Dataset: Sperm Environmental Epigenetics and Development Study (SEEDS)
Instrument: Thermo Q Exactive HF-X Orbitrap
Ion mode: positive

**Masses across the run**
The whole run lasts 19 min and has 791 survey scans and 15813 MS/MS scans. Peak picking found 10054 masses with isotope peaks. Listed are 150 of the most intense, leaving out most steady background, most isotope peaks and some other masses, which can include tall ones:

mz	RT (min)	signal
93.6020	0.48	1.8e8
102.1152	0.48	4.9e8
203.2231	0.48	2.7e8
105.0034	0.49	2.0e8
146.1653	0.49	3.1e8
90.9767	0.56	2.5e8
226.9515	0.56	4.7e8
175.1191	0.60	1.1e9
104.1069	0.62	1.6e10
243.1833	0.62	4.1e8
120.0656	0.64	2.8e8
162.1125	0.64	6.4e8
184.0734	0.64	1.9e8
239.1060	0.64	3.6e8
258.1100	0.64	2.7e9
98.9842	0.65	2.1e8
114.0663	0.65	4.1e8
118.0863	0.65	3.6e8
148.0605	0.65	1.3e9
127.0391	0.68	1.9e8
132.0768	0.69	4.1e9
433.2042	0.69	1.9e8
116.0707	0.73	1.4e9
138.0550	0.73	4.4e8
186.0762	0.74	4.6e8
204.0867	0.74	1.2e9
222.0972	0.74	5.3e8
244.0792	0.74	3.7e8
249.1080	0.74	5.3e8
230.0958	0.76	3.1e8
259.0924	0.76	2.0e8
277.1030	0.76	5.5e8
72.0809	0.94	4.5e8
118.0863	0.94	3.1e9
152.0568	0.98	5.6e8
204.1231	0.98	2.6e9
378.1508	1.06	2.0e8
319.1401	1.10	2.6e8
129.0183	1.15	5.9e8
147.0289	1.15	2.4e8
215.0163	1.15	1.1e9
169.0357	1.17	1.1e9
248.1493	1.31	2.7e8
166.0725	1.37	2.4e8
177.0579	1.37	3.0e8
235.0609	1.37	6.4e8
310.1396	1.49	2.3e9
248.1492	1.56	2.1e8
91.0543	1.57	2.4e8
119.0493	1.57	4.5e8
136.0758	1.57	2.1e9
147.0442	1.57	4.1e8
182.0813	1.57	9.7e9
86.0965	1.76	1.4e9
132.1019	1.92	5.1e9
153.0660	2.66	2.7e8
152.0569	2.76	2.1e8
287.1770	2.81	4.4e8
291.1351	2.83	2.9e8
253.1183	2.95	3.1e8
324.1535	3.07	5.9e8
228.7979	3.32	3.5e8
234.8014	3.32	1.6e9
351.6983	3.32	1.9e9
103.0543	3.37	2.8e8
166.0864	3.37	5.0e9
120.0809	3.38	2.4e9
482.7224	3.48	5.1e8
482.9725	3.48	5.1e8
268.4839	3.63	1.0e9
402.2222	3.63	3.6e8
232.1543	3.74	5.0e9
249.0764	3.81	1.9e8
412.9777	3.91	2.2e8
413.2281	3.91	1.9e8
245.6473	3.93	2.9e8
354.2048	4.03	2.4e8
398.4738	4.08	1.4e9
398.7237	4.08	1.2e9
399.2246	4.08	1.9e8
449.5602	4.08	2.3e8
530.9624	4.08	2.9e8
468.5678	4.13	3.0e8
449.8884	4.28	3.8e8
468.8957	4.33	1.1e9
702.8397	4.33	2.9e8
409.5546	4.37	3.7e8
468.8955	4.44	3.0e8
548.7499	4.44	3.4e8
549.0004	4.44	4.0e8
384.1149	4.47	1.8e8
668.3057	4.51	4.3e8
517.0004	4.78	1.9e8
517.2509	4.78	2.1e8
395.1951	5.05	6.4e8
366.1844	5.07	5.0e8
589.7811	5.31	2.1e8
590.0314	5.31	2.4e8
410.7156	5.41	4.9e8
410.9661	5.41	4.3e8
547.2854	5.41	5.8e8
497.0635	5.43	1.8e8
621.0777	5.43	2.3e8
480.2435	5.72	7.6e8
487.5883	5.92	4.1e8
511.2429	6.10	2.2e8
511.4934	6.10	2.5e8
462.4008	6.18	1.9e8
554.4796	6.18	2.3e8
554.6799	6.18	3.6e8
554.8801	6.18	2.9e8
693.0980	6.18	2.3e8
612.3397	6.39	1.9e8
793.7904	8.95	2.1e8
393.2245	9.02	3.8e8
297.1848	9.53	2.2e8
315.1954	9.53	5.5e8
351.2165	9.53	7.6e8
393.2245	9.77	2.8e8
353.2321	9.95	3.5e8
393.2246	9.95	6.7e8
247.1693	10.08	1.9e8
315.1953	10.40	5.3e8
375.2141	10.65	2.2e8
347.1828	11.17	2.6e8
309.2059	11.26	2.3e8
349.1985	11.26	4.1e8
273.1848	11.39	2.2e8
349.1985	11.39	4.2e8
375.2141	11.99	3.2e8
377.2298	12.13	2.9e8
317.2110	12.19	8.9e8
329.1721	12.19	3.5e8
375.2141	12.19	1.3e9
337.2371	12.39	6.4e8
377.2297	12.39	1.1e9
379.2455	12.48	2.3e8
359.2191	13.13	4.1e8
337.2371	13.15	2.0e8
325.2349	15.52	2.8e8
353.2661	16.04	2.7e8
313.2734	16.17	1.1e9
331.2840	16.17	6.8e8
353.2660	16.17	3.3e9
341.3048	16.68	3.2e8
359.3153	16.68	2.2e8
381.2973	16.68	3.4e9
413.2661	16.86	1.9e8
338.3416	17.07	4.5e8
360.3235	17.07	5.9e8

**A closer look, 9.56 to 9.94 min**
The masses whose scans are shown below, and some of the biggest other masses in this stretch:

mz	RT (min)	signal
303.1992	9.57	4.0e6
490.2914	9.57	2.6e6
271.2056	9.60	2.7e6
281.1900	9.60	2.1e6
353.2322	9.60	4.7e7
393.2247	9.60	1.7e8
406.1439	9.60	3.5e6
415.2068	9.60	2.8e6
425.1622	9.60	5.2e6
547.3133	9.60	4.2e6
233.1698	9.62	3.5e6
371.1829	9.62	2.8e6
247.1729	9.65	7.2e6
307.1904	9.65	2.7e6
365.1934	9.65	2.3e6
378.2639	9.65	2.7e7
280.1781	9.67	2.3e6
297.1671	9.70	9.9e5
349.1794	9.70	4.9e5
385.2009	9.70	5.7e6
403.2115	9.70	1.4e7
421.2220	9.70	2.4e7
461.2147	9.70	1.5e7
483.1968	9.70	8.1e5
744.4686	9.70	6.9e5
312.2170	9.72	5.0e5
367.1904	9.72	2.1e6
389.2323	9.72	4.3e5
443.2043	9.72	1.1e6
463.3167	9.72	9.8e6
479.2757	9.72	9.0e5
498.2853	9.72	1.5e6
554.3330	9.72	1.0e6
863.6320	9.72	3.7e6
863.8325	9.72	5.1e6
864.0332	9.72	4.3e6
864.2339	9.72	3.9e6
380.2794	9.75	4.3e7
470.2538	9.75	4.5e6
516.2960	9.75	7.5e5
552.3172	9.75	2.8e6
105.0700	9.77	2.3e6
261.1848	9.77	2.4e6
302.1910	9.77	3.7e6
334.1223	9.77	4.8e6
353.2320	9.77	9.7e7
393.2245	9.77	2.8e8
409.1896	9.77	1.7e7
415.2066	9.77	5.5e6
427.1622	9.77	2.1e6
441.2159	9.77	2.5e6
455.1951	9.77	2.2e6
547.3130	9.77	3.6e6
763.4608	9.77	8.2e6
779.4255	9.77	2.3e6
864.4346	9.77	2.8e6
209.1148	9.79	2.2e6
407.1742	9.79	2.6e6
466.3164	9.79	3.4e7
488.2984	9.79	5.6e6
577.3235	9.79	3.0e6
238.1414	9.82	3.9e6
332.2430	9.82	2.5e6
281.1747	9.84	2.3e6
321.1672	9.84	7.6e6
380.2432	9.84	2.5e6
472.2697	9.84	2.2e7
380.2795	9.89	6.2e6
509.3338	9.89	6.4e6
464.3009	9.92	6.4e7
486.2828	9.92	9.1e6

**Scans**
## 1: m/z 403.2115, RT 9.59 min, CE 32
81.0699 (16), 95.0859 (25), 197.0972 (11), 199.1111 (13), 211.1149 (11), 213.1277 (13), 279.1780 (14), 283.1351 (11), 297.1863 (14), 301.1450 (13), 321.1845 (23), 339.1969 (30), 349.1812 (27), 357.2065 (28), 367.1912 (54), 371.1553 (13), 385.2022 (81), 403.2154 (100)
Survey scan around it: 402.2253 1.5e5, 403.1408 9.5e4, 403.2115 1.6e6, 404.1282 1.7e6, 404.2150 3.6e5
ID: Precursor loses H2O to 385.2022, 2 H2O to 367.1912, CH2O2 to 357.2065, CH2O2 + H2O to 339.1969. Small ions: 95.0859 C7H11+, 81.0699 C6H9+.

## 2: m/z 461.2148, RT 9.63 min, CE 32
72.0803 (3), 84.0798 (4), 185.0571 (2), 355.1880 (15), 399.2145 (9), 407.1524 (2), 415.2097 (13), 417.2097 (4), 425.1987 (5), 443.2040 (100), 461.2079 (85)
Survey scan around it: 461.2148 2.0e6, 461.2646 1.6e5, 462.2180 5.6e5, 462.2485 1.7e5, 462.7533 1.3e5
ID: Precursor loses H2O to 443.2040, CH2O2 to 415.2097.

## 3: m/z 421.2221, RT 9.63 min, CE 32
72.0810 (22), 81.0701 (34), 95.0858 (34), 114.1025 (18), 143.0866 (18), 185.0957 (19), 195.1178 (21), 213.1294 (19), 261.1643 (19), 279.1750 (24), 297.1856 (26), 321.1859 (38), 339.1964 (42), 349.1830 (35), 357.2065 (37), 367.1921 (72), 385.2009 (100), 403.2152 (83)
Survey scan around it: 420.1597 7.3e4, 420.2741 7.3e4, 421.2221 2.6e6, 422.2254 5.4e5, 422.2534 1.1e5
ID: Tentative composition C23H33O7+. Confidence 0.81.
Fragment ions: m/z 385.2009 C23H29O5+ | m/z 367.1921 C23H27O4+ | m/z 357.2065 C22H29O4+ | m/z 339.1964 C22H27O3+ | m/z 321.1859 C22H25O2+ | m/z 297.1856 C20H25O2+ | m/z 279.1750 C20H23O+ | m/z 261.1643 C20H21+ | m/z 195.1178 C15H15+ | m/z 185.0957 C13H13O+ | m/z 143.0866 C11H11+ | m/z 95.0858 C7H11+ | m/z 81.0701 C6H9+
Structure candidates for C23H32O7 [M+H]+, most likely first: Strophadogenin, CC12CCC3C(CCC4(O)CC(O)CCC34C=O)C1(O)CC(O)C2C1=CC(=O)OC1 (0.04) | CC12CCC3C(CCC4(O)CC(O)CCC34C(=O)O)C1(O)CCC2C1=CC(=O)OC1 (0.03) | CC12C(O)CC3C(CCC4(O)CC(O)CCC34C=O)C1(O)CCC2C1=CC(=O)OC1 (0.03) | not listed (0.90)

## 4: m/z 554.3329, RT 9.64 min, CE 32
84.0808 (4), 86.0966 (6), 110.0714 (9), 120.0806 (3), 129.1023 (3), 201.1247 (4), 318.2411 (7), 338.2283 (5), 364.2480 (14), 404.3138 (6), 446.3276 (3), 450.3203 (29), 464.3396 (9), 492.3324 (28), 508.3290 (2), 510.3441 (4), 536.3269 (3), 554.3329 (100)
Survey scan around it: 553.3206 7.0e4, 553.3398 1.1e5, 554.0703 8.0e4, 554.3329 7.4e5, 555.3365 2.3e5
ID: Precursor loses CO2 to 510.3441. Small ions: 129.1023 C6H13N2O+, 120.0806 C8H10N+, 110.0714 C5H8N3+, 86.0966 C5H12N+, 84.0808 C5H10N+. Commonly read as 110.0714 (histidine immonium), 86.0966 (leucine or isoleucine immonium), though other structures fit. Formula candidates: C30H44N5O5+, score 0.11.

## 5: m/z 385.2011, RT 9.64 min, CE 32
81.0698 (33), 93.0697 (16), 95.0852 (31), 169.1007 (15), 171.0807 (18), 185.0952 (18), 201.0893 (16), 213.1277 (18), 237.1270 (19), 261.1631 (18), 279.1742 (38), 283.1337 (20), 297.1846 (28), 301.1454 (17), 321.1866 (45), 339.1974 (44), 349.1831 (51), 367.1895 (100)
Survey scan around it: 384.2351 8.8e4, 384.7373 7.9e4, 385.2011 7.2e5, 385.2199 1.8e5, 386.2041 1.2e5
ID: Elutes with scan 3, and the two masses fit one molecule, C23H32O7, as [M+H]+ there and [M+H-2H2O]+ here. From this scan alone: Small ions: 95.0852 C7H11+, 93.0697 C7H9+, 81.0698 C6H9+.

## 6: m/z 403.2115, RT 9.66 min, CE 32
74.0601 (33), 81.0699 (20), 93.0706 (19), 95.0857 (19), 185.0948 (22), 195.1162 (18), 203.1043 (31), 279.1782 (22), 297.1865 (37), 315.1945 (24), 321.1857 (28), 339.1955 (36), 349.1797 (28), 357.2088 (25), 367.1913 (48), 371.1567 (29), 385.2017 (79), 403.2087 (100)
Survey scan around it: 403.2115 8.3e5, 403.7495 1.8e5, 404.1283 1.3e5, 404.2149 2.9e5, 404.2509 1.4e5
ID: Appears at about the same time as scan 3, and together they fit one molecule, C23H32O7, as [M+H]+ there and [M+H-H2O]+ here. From this scan alone: Precursor loses H2O to 385.2017, 2 H2O to 367.1913, 3 H2O to 349.1797, CH2O2 + H2O to 339.1955. Small ions: 95.0857 C7H11+, 81.0699 C6H9+, 74.0601 C3H8NO+.

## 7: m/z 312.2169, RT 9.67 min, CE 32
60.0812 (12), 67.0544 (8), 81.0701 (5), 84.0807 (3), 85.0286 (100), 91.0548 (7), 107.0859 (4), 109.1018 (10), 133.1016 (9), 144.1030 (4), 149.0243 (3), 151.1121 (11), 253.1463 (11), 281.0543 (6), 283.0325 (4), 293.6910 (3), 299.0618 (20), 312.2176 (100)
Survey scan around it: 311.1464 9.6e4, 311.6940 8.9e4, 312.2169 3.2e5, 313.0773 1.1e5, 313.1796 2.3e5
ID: Composition C17H30NO4+; not identified further. Confidence 1.00.
Fragment ions: m/z 312.2176 precursor | m/z 151.1121 C10H15O+ | m/z 133.1016 C10H13+ | m/z 109.1018 C8H13+ | m/z 107.0859 C8H11+ | m/z 91.0548 C7H7+ | m/z 85.0286 C4H5O2+ | m/z 81.0701 C6H9+ | m/z 67.0544 C5H7+ | m/z 60.0812 C3H10N+

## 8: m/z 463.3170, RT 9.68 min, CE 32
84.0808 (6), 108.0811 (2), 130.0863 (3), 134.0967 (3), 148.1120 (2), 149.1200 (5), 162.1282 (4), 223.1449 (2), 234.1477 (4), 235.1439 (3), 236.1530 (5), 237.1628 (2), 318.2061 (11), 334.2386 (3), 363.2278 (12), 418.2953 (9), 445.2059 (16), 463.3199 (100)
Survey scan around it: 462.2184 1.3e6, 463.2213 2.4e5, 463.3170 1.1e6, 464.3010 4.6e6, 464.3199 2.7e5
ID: Tentative composition C26H43N2O5+. Confidence 0.63.
Fragment ions: m/z 463.3199 precursor | m/z 418.2953 C25H40NO4+ | m/z 363.2278 C20H31N2O4+ | m/z 334.2386 C20H32NO3+ | m/z 318.2061 C19H28NO3+ | m/z 236.1530 C13H20N2O2+• | m/z 235.1439 C13H19N2O2+ | m/z 223.1449 C12H19N2O2+ | m/z 162.1282 C11H16N+ | m/z 149.1200 C10H15N+• | m/z 148.1120 C10H14N+ | m/z 134.0967 C9H12N+ | m/z 130.0863 C6H12NO2+ | m/z 108.0811 C7H10N+ | m/z 84.0808 C5H10N+

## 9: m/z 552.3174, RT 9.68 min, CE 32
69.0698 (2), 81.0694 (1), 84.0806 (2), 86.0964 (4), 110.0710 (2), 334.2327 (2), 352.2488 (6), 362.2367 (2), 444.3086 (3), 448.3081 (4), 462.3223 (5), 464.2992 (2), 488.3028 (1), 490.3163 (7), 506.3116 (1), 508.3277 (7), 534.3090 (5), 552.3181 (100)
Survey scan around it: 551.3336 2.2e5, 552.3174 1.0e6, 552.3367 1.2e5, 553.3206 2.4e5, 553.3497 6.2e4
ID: Precursor loses CO2 to 508.3277, CH2O2 to 506.3116, CH2O2 + H2O to 488.3028. Small ions: 110.0710 C5H8N3+, 86.0964 C5H12N+, 84.0806 C5H10N+, 81.0694 C6H9+, 69.0698 C5H9+. Commonly read as 110.0710 (histidine immonium), 86.0964 (leucine or isoleucine immonium), 84.0806 (lysine or pipecolate immonium), though other structures fit. Formula candidates: C30H42N5O5+, score 0.19.

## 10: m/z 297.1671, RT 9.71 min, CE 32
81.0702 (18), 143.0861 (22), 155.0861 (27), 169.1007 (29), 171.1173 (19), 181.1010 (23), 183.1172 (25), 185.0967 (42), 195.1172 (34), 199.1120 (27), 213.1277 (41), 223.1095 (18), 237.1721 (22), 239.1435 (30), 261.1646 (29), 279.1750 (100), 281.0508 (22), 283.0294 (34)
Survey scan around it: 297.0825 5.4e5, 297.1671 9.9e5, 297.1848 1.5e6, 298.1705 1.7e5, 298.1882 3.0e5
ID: Tentative composition C14H26NaO5+. The call may need more than this one scan. The spectrum may be mixed.

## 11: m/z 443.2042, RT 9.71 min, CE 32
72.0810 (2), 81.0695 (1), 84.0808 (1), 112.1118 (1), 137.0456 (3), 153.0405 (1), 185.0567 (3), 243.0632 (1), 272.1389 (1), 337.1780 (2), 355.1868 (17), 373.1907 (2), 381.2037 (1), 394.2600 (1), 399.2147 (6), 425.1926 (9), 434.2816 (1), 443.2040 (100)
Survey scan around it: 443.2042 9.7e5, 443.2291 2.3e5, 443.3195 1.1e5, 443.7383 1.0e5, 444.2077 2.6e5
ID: Elutes with scan 3, and the two masses fit one molecule, C23H32O7, as [M+H]+ there and [M+Na]+ here. So this ion is probably C23H32NaO7+.
Fragment ions: m/z 443.2040 precursor | m/z 425.1926 C23H30NaO6+ | m/z 399.2147 C22H32NaO5+ | m/z 381.2037 C22H30NaO4+ | m/z 337.1780 C20H26NaO3+ | m/z 243.0632 C12H12NaO4+ | m/z 185.0567 C10H10NaO2+ | m/z 153.0405 C4H9O6+ | m/z 137.0456 C4H9O5+ | m/z 81.0695 C6H9+

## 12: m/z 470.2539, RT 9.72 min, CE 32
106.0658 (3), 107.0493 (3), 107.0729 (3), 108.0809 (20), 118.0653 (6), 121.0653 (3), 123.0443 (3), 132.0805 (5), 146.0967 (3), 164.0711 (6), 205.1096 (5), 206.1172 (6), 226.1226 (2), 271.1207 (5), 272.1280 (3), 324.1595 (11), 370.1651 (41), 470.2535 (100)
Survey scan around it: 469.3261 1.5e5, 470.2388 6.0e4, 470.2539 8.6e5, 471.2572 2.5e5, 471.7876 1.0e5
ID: Composition C27H36NO6+; not identified further. Confidence 0.90.
Fragment ions: m/z 470.2535 precursor | m/z 370.1651 C21H24NO5+ | m/z 324.1595 C20H22NO3+ | m/z 272.1280 C16H18NO3+ | m/z 271.1207 C16H17NO3+• | m/z 226.1226 C15H16NO+ | m/z 206.1172 C12H16NO2+ | m/z 205.1096 C12H15NO2+• | m/z 164.0711 C9H10NO2+ | m/z 146.0967 C10H12N+ | m/z 132.0805 C9H10N+ | m/z 123.0443 C7H7O2+ | m/z 121.0653 C8H9O+ | m/z 118.0653 C8H8N+ | m/z 108.0809 C7H10N+ | m/z 107.0493 C7H7O+ | m/z 106.0658 C7H8N+

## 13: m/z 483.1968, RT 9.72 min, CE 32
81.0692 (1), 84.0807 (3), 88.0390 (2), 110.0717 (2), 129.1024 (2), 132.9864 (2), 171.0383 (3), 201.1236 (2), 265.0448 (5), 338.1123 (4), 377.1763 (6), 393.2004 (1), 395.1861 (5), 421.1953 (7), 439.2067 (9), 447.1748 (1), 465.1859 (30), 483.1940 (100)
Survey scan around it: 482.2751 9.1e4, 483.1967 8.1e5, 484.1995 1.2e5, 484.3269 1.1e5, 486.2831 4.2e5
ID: Precursor loses H2O to 465.1859, CO2 to 439.2067. Small ions: 129.1024 C6H13N2O+, 110.0717 C5H8N3+, 88.0390 C3H6NO2+, 84.0807 C5H10N+.

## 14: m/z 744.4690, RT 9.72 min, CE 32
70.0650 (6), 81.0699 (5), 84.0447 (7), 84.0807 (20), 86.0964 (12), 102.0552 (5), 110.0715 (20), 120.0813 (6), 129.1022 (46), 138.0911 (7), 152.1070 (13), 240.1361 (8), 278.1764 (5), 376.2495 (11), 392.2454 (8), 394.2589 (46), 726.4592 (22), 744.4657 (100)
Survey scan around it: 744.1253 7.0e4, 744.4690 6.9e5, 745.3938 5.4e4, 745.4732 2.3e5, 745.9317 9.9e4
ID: Precursor loses H2O to 726.4592. Small ions: 152.1070 C9H14NO+, 138.0911 C8H12NO+, 129.1022 C6H13N2O+, 120.0813 C8H10N+, 110.0715 C5H8N3+, 102.0552 C4H8NO2+, 86.0964 C5H12N+, 84.0807 C5H10N+, 84.0447 C4H6NO+, 81.0699 C6H9+, 70.0650 C4H8N+. Commonly read as 110.0715 (histidine immonium), 86.0964 (leucine or isoleucine immonium), 84.0807 (lysine or pipecolate immonium), though other structures fit. Formula candidates: C43H62N5O6+, score 0.11.

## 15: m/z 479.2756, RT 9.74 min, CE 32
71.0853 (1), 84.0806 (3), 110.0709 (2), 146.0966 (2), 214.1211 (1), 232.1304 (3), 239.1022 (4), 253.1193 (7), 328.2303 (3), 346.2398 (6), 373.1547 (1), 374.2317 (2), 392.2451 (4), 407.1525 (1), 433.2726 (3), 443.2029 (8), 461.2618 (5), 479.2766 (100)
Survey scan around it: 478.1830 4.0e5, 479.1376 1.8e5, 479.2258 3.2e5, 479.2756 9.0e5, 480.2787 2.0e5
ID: Small ions: 146.0966 C10H12N+, 110.0709 C5H8N3+, 84.0806 C5H10N+, 71.0853 C5H11+. Commonly read as 110.0709 (histidine immonium), 84.0806 (lysine or pipecolate immonium), though other structures fit.

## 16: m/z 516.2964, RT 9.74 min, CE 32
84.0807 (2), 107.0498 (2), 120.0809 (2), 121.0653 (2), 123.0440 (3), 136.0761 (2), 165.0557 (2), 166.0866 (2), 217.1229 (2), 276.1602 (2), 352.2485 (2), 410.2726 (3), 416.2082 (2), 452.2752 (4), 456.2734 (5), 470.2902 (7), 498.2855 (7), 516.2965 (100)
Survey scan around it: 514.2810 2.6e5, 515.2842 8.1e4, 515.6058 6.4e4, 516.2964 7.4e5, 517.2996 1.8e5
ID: Ion C29H42NO7+, likely [M+H]+ of C29H41NO7; structure open. Confidence 0.77.
Fragment ions: m/z 516.2965 precursor | m/z 498.2855 C29H40NO6+ | m/z 470.2902 C28H40NO5+ | m/z 456.2734 C27H38NO5+ | m/z 416.2082 C23H30NO6+ | m/z 352.2485 C20H34NO4+ | m/z 276.1602 C16H22NO3+ | m/z 217.1229 C14H17O2+ | m/z 166.0866 C9H12NO2+ | m/z 165.0557 C9H9O3+ | m/z 136.0761 C8H10NO+ | m/z 123.0440 C7H7O2+ | m/z 121.0653 C8H9O+ | m/z 120.0809 C8H10N+ | m/z 107.0498 C7H7O+ | m/z 84.0807 C5H10N+

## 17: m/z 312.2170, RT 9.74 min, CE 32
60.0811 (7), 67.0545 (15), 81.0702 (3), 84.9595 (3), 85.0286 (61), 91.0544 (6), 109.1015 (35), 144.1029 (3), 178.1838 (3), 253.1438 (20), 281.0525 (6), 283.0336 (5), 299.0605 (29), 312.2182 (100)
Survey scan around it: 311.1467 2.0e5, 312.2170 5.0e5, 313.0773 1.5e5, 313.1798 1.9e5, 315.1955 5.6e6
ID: acylcarnitine; CAR 10:2; C17H29NO4; [M+H]+.
Fragment ions: m/z 312.2182 precursor | m/z 253.1438 C14H21O4+ | m/z 144.1029 C7H14NO2+ | m/z 109.1015 C8H13+ | m/z 91.0544 C7H7+ | m/z 85.0286 C4H5O2+ | m/z 81.0702 C6H9+ | m/z 67.0545 C5H7+ | m/z 60.0811 C3H10N+

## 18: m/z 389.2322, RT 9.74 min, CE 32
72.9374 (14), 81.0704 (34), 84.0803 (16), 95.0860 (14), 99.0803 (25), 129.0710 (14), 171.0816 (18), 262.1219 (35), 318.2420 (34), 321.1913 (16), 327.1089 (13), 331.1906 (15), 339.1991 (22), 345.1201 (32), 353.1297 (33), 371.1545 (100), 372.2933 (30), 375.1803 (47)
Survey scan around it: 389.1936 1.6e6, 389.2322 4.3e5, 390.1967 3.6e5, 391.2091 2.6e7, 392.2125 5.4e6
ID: Small ions: 99.0803 C6H11O+, 95.0860 C7H11+, 84.0803 C5H10N+, 81.0704 C6H9+. Commonly read as 84.0803 (lysine or pipecolate immonium), though other structures fit. The spectrum may be mixed.

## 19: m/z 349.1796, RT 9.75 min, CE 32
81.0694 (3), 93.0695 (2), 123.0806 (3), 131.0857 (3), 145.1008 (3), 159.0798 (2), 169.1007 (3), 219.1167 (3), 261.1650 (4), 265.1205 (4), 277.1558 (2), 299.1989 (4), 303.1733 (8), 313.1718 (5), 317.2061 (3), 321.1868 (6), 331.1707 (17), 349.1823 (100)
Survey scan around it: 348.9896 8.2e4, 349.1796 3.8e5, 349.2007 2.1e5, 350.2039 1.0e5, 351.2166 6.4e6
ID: Tentative composition C23H25O3+. Confidence 0.82.
Fragment ions: m/z 349.1823 precursor | m/z 331.1707 C23H23O2+ | m/z 261.1650 C20H21+ | m/z 219.1167 C17H15+ | m/z 169.1007 C13H13+ | m/z 159.0798 C11H11O+ | m/z 145.1008 C11H13+ | m/z 131.0857 C10H11+ | m/z 123.0806 C8H11O+ | m/z 93.0695 C7H9+ | m/z 81.0694 C6H9+

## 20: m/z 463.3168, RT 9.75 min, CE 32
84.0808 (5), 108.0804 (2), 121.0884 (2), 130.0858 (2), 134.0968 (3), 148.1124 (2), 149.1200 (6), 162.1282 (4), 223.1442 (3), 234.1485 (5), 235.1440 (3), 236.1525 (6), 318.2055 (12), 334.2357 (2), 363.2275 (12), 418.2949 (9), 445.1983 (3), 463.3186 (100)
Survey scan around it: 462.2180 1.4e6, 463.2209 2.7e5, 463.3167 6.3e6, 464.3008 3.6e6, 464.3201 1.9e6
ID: Tentative composition C26H43N2O5+. Confidence 0.63.
Fragment ions: m/z 463.3186 precursor | m/z 418.2949 C25H40NO4+ | m/z 363.2275 C20H31N2O4+ | m/z 236.1525 C13H20N2O2+• | m/z 235.1440 C13H19N2O2+ | m/z 234.1485 C14H20NO2+ | m/z 223.1442 C12H19N2O2+ | m/z 162.1282 C11H16N+ | m/z 149.1200 C10H15N+• | m/z 148.1124 C10H14N+ | m/z 134.0968 C9H12N+ | m/z 130.0858 C6H12NO2+ | m/z 121.0884 C8H11N+• | m/z 108.0804 C7H10N+ | m/z 84.0808 C5H10N+

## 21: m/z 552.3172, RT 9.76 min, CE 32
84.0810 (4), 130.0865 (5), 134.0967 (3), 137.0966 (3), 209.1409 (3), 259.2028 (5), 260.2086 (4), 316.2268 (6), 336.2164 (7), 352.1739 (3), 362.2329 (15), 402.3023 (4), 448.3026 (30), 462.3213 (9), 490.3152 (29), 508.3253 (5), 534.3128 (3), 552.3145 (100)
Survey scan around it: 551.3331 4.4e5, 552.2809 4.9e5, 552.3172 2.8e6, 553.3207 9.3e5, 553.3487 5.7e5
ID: Small ions: 137.0966 C9H13O+, 134.0967 C9H12N+, 130.0865 C6H12NO2+, 84.0810 C5H10N+.

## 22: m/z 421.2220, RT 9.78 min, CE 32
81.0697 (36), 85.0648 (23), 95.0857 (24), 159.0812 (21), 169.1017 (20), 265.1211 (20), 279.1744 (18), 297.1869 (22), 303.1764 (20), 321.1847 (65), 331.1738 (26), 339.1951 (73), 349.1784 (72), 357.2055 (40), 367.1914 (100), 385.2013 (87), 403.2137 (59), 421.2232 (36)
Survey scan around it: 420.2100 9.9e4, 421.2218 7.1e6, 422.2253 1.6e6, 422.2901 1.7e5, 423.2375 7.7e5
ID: Tentative composition C23H33O7+. Confidence 0.81.
Fragment ions: m/z 421.2232 precursor | m/z 385.2013 C23H29O5+ | m/z 367.1914 C23H27O4+ | m/z 357.2055 C22H29O4+ | m/z 339.1951 C22H27O3+ | m/z 321.1847 C22H25O2+ | m/z 279.1744 C20H23O+ | m/z 169.1017 C13H13+ | m/z 159.0812 C11H11O+ | m/z 95.0857 C7H11+ | m/z 85.0648 C5H9O+ | m/z 81.0697 C6H9+
Structure candidates for C23H32O7 [M+H]+, most likely first: Strophadogenin, CC12CCC3C(CCC4(O)CC(O)CCC34C=O)C1(O)CC(O)C2C1=CC(=O)OC1 (0.04) | CC12CCC3C(CCC4(O)CC(O)CCC34C(=O)O)C1(O)CCC2C1=CC(=O)OC1 (0.03) | CC12C(O)CC3C(CCC4(O)CC(O)CCC34C=O)C1(O)CCC2C1=CC(=O)OC1 (0.03) | not listed (0.90)

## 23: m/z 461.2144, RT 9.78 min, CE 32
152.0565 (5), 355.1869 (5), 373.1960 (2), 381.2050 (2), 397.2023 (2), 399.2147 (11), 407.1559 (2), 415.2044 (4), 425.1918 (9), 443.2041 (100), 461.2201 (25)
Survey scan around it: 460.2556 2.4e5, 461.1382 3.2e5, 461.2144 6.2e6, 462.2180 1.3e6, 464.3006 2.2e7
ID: Ion C23H34NaO8+, likely [M+Na]+ of C23H34O8; structure open. Confidence 0.94.
Fragment ions: m/z 461.2201 precursor | m/z 443.2041 C23H32NaO7+ | m/z 399.2147 C22H32NaO5+

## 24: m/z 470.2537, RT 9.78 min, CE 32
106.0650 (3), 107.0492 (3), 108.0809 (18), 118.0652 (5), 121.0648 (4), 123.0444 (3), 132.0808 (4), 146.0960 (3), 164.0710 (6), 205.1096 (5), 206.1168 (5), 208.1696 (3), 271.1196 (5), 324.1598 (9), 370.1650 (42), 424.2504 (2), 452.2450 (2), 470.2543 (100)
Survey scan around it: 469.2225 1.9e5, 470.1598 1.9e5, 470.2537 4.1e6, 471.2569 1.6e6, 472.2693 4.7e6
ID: Composition C27H36NO6+; not identified further. Confidence 0.90.
Fragment ions: m/z 470.2543 precursor | m/z 452.2450 C27H34NO5+ | m/z 370.1650 C21H24NO5+ | m/z 324.1598 C20H22NO3+ | m/z 271.1196 C16H17NO3+• | m/z 208.1696 C13H22NO+ | m/z 206.1168 C12H16NO2+ | m/z 205.1096 C12H15NO2+• | m/z 164.0710 C9H10NO2+ | m/z 146.0960 C10H12N+ | m/z 132.0808 C9H10N+ | m/z 123.0444 C7H7O2+ | m/z 121.0648 C8H9O+ | m/z 118.0652 C8H8N+ | m/z 108.0809 C7H10N+ | m/z 107.0492 C7H7O+ | m/z 106.0650 C7H8N+

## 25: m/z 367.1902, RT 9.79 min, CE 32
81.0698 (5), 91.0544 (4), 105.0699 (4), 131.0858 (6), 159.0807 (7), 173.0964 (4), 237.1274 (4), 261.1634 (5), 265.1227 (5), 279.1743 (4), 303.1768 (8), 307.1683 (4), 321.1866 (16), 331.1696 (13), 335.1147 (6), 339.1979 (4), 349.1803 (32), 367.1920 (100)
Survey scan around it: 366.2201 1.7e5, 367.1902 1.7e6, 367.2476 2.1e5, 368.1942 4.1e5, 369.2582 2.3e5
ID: Comes out with scan 22, whose fragments include this mass, so it may be a piece formed before the scan. Going by this scan only: Precursor loses H2O to 349.1803, 2 H2O to 331.1696, C2H4O2 to 307.1683. Small ions: 131.0858 C10H11+, 105.0699 C8H9+, 91.0544 C7H7+, 81.0698 C6H9+.

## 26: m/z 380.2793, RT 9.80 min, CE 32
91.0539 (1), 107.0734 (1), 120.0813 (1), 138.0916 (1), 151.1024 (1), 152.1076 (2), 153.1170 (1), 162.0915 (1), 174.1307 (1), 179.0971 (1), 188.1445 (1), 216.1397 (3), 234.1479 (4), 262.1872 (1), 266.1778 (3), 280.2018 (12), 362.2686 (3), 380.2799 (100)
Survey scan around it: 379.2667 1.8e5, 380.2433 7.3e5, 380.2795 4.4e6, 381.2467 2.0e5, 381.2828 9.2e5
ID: Tentative composition C22H38NO4+.

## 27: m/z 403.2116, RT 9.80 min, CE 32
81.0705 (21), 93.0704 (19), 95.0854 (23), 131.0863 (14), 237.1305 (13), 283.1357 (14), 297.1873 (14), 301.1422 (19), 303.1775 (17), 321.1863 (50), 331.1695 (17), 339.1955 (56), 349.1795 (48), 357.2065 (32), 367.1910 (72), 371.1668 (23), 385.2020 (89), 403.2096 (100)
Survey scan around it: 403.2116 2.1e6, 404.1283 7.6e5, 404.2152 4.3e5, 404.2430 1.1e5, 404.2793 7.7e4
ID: Appears at about the same time as scan 3, and the two masses fit one molecule, C23H32O7, as [M+H]+ there and [M+H-H2O]+ here. So this ion is probably C23H31O6+.
Fragment ions: m/z 403.2096 precursor | m/z 385.2020 C23H29O5+ | m/z 367.1910 C23H27O4+ | m/z 357.2065 C22H29O4+ | m/z 349.1795 C23H25O3+ | m/z 339.1955 C22H27O3+ | m/z 331.1695 C23H23O2+ | m/z 321.1863 C22H25O2+ | m/z 131.0863 C10H11+ | m/z 95.0854 C7H11+ | m/z 93.0704 C7H9+ | m/z 81.0705 C6H9+

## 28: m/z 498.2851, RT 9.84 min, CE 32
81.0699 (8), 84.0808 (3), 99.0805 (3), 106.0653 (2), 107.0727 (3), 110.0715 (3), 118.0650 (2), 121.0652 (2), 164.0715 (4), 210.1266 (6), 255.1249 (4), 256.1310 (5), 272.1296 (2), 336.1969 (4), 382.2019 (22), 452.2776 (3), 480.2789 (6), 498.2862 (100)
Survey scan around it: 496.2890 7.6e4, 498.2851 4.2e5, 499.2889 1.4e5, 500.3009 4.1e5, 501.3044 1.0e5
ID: Composition C29H40NO6+; not identified further. Confidence 0.98.
Fragment ions: m/z 498.2862 precursor | m/z 382.2019 C23H28NO4+ | m/z 336.1969 C22H26NO2+ | m/z 256.1310 C13H20O5+• | m/z 255.1249 C16H17NO2+• | m/z 164.0715 C9H10NO2+ | m/z 121.0652 C8H9O+ | m/z 118.0650 C8H8N+ | m/z 107.0727 C7H9N+• | m/z 106.0653 C7H8N+ | m/z 99.0805 C6H11O+ | m/z 84.0808 C5H10N+ | m/z 81.0699 C6H9+

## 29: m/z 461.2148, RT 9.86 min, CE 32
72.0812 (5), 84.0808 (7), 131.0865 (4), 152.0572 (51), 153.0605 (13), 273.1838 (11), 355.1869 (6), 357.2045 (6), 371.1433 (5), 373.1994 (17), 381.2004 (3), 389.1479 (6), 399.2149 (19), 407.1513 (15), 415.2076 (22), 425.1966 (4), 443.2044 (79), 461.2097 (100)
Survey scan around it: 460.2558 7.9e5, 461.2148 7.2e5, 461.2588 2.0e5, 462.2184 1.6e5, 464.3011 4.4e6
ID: Precursor loses H2O to 443.2044. Small ions: 84.0808 C5H10N+, 72.0812 C4H10N+.

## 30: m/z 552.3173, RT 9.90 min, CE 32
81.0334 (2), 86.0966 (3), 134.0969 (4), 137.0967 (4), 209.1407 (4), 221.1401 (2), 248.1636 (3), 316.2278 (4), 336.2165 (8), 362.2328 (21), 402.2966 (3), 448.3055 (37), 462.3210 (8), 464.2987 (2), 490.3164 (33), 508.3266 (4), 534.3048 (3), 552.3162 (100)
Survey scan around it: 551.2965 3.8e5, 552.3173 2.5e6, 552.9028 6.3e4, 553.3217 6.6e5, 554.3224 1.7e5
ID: Level 4: C29H45NO9 | [M+H]+.
Fragment ions: m/z 552.3162 precursor | m/z 534.3048 C29H44NO8+ | m/z 508.3266 C28H46NO7+ | m/z 490.3164 C28H44NO6+ | m/z 462.3210 C27H44NO5+ | m/z 448.3055 C26H42NO5+ | m/z 362.2328 C21H32NO4+ | m/z 336.2165 C19H30NO4+ | m/z 316.2278 C20H30NO2+ | m/z 209.1407 C12H19NO2+• | m/z 137.0967 C9H13O+ | m/z 134.0969 C9H12N+ | m/z 86.0966 C5H12N+ | m/z 81.0334 C5H5O+

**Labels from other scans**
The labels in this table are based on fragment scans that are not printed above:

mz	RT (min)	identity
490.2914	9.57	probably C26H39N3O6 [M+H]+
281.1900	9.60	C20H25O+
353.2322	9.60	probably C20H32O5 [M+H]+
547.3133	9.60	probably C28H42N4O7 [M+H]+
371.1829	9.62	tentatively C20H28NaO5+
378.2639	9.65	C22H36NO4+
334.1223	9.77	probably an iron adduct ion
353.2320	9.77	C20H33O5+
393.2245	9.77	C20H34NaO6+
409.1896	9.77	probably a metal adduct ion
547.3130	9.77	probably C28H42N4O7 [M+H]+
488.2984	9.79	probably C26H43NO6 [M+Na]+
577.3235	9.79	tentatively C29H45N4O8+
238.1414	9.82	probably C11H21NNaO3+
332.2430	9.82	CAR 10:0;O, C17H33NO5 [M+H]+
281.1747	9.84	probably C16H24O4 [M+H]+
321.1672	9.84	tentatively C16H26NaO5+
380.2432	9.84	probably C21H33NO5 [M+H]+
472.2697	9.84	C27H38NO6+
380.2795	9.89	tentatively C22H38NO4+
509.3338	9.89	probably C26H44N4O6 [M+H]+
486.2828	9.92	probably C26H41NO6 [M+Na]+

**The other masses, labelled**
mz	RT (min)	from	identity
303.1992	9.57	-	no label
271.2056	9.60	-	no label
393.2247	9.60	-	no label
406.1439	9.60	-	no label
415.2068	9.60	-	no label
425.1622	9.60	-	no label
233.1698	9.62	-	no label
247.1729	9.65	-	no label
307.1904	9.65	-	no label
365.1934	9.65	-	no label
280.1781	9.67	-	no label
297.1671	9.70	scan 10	tentatively C14H26NaO5+ (the spectrum may be mixed)
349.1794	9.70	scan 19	tentatively C23H25O3+
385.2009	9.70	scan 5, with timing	probably [M+H-2H2O]+ of the molecule that gives 421.2220 (tentatively C23H32O7)
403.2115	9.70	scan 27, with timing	probably [M+H-H2O]+ of the molecule that gives 421.2220 (tentatively C23H32O7)
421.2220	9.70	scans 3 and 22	tentatively C23H33O7+, which with 403.2115 and 385.2009 fits [M+H]+ of C23H32O7
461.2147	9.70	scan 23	probably C23H34O8 [M+Na]+
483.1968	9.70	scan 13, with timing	probably [M+2Na-H]+ of the molecule that gives 461.2147 (C23H34O8)
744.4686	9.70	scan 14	no label
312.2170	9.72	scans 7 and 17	CAR 10:2, C17H29NO4 [M+H]+
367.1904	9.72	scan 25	no label
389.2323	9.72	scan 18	no label
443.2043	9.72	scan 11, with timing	C23H32NaO7+, probably an in-source fragment of the molecule that gives 461.2147 (C23H34O8)
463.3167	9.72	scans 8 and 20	tentatively C26H43N2O5+
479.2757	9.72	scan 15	no label
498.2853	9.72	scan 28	C29H40NO6+
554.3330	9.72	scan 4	no label
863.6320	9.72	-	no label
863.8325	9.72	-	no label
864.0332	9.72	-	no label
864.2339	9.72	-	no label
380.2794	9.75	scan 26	tentatively C22H38NO4+
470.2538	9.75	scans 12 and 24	C27H36NO6+
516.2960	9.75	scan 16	probably C29H41NO7 [M+H]+
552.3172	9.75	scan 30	probably C29H45NO9 [M+H]+
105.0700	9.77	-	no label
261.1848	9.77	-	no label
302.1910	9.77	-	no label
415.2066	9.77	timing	probably [M+2Na-H]+ of the molecule that gives 393.2245 (C20H34O6)
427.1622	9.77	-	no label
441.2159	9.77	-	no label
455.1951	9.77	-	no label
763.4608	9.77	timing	probably [2M+Na]+ of the molecule that gives 393.2245 (C20H34O6)
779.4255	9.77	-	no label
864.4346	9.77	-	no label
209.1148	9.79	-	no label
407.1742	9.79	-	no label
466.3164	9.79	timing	probably [M+H]+ of the molecule that gives 488.2984 (C26H43NO6)
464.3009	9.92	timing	probably [M+H]+ of the molecule that gives 486.2828 (C26H41NO6)

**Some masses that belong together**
- At 9.70 min, 3 masses probably come from one molecule, C23H34O8: 461.2147 [M+Na]+, 483.1968 [M+2Na-H]+ and 443.2043 fragment.
- At 9.70 min, 3 masses probably come from one molecule, C23H32O7: 421.2220 [M+H]+, 403.2115 [M+H-H2O]+ and 385.2009 [M+H-2H2O]+.
- At 9.77 min, 3 masses probably come from one molecule, C20H34O6: 393.2245 [M+Na]+, 415.2066 [M+2Na-H]+ and 763.4608 [2M+Na]+.
- At 9.79 min, 2 masses probably come from one molecule, C26H43NO6: 488.2984 [M+Na]+ and 466.3164 [M+H]+.
- At 9.92 min, 2 masses probably come from one molecule, C26H41NO6: 486.2828 [M+Na]+ and 464.3009 [M+H]+.